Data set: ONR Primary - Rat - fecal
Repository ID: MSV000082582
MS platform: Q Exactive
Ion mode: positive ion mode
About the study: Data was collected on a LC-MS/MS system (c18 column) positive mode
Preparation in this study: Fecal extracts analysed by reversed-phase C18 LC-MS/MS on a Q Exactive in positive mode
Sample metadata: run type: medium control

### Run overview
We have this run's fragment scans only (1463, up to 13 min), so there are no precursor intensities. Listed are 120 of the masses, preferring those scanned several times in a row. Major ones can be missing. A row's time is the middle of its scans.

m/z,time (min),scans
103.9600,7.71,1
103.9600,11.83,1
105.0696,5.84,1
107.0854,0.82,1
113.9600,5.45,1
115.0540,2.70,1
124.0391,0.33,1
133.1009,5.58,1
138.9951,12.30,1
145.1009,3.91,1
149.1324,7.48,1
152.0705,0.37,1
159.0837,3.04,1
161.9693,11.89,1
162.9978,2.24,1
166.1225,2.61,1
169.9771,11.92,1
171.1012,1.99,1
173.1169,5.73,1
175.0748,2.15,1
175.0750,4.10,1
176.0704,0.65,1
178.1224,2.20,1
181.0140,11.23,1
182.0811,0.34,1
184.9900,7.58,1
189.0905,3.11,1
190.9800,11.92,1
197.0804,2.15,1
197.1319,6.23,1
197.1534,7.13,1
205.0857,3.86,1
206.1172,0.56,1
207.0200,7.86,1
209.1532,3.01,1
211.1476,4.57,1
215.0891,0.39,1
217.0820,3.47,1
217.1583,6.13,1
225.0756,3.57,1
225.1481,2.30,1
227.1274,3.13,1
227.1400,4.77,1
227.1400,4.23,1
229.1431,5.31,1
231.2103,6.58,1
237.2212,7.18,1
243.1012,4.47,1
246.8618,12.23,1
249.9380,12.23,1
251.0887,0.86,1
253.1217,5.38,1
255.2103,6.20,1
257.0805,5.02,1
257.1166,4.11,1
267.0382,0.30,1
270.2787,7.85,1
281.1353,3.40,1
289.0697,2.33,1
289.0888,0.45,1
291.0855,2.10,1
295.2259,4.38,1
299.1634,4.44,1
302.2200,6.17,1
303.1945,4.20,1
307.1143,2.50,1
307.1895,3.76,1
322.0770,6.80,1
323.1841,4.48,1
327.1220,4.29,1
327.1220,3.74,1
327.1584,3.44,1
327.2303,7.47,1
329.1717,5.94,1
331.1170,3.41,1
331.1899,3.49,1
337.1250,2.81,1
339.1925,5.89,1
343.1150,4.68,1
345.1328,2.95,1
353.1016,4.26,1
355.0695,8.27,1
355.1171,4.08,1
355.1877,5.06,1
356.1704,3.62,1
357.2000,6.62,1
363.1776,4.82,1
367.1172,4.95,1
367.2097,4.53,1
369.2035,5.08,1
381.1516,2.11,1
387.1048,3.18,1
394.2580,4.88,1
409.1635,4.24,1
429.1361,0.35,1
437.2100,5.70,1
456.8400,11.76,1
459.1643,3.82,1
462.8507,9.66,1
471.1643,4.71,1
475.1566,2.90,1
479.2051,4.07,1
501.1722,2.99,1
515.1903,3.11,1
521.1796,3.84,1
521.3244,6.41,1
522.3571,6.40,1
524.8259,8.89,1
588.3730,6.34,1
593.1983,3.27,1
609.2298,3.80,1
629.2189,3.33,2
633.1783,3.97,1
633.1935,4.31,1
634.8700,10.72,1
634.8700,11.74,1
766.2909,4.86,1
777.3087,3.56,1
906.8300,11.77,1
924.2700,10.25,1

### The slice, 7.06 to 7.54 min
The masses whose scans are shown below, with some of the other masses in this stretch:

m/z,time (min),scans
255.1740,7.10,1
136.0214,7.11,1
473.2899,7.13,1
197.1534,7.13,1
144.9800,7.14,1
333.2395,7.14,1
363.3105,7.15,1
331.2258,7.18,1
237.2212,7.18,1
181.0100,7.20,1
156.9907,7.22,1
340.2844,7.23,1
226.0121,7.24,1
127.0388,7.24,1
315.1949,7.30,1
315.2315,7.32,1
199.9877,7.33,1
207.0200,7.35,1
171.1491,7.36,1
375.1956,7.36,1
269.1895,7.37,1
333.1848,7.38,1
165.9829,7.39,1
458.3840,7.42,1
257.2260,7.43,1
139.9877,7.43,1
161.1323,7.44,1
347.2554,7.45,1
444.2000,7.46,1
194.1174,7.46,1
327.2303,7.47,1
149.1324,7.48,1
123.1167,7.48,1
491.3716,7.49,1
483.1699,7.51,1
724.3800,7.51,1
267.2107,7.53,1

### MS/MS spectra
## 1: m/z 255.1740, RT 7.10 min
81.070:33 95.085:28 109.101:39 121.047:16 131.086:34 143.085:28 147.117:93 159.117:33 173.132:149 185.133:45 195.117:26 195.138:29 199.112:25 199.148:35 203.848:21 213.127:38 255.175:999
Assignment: Ion formula C18H23O+; adduct and structure open. Confidence 0.99.

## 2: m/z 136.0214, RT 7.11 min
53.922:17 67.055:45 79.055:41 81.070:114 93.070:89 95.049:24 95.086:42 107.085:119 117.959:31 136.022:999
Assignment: Unknown.

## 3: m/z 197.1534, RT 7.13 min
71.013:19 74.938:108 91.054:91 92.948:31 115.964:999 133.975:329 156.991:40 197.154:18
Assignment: Likely inorganic or metal-containing ion. This scan alone may not settle the call. Confidence 0.78.

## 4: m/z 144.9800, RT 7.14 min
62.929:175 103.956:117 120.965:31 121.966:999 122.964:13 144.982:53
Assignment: Likely inorganic or metal-containing ion. This scan alone may not settle the call. Confidence 0.75.

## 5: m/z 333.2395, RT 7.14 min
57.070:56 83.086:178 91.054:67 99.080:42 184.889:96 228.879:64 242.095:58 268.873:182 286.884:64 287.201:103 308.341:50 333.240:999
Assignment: Ion formula probably C19H34NaO3+. This ion alone may not settle the call.

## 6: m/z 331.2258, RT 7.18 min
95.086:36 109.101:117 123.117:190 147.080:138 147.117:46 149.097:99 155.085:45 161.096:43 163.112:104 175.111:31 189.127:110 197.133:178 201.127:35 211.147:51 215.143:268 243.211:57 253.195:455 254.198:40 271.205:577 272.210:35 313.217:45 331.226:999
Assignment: Level 3: related to the [M+H-H2O]+ ion of 7-hydroxy-1,4a-dimethyl-9-oxo-7-propan-2-yl-2,3,4,4b,5,6,10,10a-octahydrophenanthrene-1-carboxylic acid, CC(C)C1(O)C=C2C(=O)CC3C(C)(C(=O)O)CCCC3(C)C2CC1, with +CH2 (+14.0157 Da). Ion formula C21H31O3+. Reads as one more CH2 (methylated form or homolog). The scaffold is a hypothesis.

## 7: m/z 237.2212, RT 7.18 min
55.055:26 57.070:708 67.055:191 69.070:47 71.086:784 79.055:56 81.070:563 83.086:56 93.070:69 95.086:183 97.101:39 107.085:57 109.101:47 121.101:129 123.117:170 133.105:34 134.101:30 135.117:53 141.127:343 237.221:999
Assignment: Ion formula C16H29O+; adduct and structure open. Confidence 1.00.

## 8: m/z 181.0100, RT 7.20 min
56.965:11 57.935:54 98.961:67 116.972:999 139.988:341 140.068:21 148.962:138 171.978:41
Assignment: Likely inorganic or metal-containing ion. Confidence 0.80.

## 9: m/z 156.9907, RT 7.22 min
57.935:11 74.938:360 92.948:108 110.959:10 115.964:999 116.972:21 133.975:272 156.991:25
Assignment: Likely inorganic or metal-containing ion. Confidence 0.80.

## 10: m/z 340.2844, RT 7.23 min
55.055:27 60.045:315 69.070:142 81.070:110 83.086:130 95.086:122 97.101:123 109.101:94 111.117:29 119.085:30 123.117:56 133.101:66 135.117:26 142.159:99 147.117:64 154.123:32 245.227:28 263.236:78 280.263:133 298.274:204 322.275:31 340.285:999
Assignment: Fragment formulas: 298.274 C18H36NO2+, 280.263 C18H34NO+, 69.070 C5H9+, 60.045 C2H6NO+. Ion formula C20H38NO3+; adduct and structure open. Confidence 1.00.

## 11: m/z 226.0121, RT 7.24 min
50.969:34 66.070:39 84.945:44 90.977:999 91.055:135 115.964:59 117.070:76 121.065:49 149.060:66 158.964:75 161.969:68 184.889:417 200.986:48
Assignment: Likely inorganic or metal-containing ion. Confidence 0.80.

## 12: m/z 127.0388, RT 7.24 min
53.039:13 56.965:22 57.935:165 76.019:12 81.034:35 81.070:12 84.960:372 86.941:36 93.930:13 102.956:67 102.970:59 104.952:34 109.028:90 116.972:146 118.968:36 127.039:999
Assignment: Losses from the precursor: H2O to 109.028. Ion formula probably C6H7O3+.

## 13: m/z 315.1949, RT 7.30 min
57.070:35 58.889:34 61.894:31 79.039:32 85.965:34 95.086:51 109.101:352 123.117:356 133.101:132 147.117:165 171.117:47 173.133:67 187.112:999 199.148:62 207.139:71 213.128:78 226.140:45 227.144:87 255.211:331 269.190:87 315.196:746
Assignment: Assigned product ions: 187.112 C13H15O+, 123.117 C9H15+. Ion formula C20H27O3+; adduct and structure open. Confidence 1.00. Likely class: Prenol lipids.

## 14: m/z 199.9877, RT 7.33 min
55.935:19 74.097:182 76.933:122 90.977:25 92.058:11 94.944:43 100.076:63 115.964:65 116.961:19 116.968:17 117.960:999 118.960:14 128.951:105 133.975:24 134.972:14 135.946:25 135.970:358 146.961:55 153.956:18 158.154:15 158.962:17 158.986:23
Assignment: Likely inorganic or metal-containing ion. Confidence 0.80.

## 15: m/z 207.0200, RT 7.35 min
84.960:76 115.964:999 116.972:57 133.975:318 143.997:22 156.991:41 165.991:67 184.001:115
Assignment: Likely inorganic or metal-containing ion. This scan alone may not settle the call. Confidence 0.68.

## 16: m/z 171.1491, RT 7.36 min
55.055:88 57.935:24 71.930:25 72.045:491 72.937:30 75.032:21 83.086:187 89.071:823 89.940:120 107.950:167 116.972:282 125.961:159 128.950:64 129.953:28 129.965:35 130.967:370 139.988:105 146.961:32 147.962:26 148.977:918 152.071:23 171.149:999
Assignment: Ion formula probably C9H19N2O+.

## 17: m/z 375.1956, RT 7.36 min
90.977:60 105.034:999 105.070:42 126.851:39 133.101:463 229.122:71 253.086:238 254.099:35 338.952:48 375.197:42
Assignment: Small ions: 133.101 C10H13+. Tentative formulas, best first: C25H27O3+ 0.52.

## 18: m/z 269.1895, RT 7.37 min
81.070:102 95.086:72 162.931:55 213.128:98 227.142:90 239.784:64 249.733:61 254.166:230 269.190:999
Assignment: Assigned product ions: 227.142 C16H19O+, 213.128 C15H17O+, 81.070 C6H9+. Ion formula C19H25O+; adduct and structure open. Confidence 0.92.
Structure candidates for C19H24O [M+H]+, most likely first:
CC1CCCC2(C)C1=CC(=O)c1cc(C(C)C)ccc12, p=13%
CC12CCC3C(=CC=C4CCCCC43C)C1=CC(=O)C2, p=7%
other, p=80%

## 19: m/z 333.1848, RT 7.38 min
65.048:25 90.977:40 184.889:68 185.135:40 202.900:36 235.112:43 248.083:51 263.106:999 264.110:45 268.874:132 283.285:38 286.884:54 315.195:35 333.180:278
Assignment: Tentatively CC1(C)CCC(C)(C)c2cc(C#Cc3ccc(C(=O)O)cc3)ccc21 (C23H24O2, [M+H]+). Confidence 0.66.
Structure candidates for C23H24O2 [M+H]+, most likely first:
CC1(C)CCC(C)(C)c2cc(C#Cc3ccc(C(=O)O)cc3)ccc21, p=66%
other, p=34%

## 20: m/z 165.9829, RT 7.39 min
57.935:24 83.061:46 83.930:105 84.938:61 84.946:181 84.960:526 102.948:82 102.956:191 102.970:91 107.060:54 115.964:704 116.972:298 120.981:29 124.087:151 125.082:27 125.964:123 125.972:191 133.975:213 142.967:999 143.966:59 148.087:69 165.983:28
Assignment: Likely inorganic or metal-containing ion. Confidence 0.80.

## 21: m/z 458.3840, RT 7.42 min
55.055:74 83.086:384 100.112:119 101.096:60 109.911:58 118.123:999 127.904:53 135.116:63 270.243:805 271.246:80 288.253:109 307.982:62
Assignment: Ion C26H52NO5+, likely [M+H]+ of C26H51NO5; structure open. Confidence 0.98. Likely class: Fatty Acyls.

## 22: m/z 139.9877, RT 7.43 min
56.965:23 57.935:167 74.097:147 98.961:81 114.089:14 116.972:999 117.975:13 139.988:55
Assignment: Likely inorganic or metal-containing ion. This scan alone may not settle the call. Confidence 0.78.

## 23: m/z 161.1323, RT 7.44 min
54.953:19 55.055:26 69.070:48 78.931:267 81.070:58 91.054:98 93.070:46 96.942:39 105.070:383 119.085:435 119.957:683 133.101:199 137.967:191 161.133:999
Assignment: Losses from the precursor: C2H4 to 133.101, C3H6 to 119.085, C4H8 to 105.070. Ion formula C12H17+; adduct and structure open.

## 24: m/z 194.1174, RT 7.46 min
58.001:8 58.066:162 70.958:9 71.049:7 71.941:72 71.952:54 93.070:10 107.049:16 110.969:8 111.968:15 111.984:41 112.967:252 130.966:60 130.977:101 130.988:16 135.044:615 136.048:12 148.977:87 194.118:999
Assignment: Losses from the precursor: C3H9N to 135.044. Ion C11H16NO2+, likely [M]+ of C11H16NO2; structure open. Confidence 0.74.
Structure candidates for C11H16NO2 [M]+, most likely first:
(4-carboxyphenyl)methyl-trimethylazanium, C[N+](C)(C)Cc1ccc(C(=O)O)cc1, p=53%
other, p=47%

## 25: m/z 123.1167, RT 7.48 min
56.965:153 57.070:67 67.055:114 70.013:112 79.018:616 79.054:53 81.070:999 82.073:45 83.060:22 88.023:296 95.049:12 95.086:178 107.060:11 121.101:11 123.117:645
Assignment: Losses from the precursor: C2H4 to 95.086, C3H6 to 81.070, C4H8 to 67.055. Assigned ions: 95.086 C7H11+, 81.070 C6H9+. Ion formula probably C9H15+. Confidence 0.63.

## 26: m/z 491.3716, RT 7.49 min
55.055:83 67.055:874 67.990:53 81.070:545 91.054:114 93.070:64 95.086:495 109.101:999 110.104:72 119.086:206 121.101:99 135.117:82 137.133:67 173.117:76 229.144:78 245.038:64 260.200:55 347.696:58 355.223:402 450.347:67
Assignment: Peaks explained: 109.101 C8H13+, 67.055 C5H7+. Ion formula C30H51O5+; adduct and structure open. Confidence 0.98.

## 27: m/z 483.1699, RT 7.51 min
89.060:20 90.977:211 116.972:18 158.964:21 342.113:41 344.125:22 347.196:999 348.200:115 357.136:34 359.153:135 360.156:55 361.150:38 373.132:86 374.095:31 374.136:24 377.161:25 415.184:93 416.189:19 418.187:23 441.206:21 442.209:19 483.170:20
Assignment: Tentative formulas, best first: C22H32N2O6PS+ 0.34.

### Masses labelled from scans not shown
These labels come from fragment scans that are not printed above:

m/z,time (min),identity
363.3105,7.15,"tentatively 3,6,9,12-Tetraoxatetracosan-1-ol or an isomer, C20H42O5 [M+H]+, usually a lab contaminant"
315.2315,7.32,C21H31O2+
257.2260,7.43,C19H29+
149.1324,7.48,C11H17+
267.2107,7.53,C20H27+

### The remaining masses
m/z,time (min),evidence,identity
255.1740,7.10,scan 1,C18H23O+
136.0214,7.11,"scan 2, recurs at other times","unknown (perhaps background, or a peak's tail)"
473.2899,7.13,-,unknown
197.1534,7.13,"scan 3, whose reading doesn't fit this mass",unknown
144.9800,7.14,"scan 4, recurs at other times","probably an inorganic or metal-containing ion (perhaps background, or a peak's tail)"
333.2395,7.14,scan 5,tentatively C19H34NaO3+
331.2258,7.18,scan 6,C21H31O3+
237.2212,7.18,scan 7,C16H29O+
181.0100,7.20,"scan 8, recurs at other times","probably an inorganic or metal-containing ion (perhaps background, or a peak's tail)"
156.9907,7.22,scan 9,probably an inorganic or metal-containing ion
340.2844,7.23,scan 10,C20H38NO3+
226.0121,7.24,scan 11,probably an inorganic or metal-containing ion
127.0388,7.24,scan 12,tentatively C6H7O3+
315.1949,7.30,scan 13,C20H27O3+
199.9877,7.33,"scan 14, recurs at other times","probably an inorganic or metal-containing ion (perhaps background, or a peak's tail)"
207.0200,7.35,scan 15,probably an inorganic or metal-containing ion
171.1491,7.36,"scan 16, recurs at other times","tentatively C9H19N2O+ (perhaps background, or a peak's tail)"
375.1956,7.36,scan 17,unknown
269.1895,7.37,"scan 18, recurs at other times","C19H25O+ (perhaps background, or a peak's tail)"
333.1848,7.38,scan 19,"tentatively CC1(C)CCC(C)(C)c2cc(C#Cc3ccc(C(=O)O)cc3)ccc21, C23H24O2 [M+H]+"
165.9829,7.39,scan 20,probably an inorganic or metal-containing ion
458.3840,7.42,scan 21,probably C26H51NO5 [M+H]+
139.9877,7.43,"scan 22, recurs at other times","probably an inorganic or metal-containing ion (perhaps background, or a peak's tail)"
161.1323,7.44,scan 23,probably C12H17+
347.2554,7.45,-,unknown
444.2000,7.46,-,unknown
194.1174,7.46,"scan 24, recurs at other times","probably C11H16NO2 [M]+ (perhaps background, or a peak's tail)"
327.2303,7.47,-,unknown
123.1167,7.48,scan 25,tentatively C9H15+
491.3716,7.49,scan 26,C30H51O5+
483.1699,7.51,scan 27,unknown
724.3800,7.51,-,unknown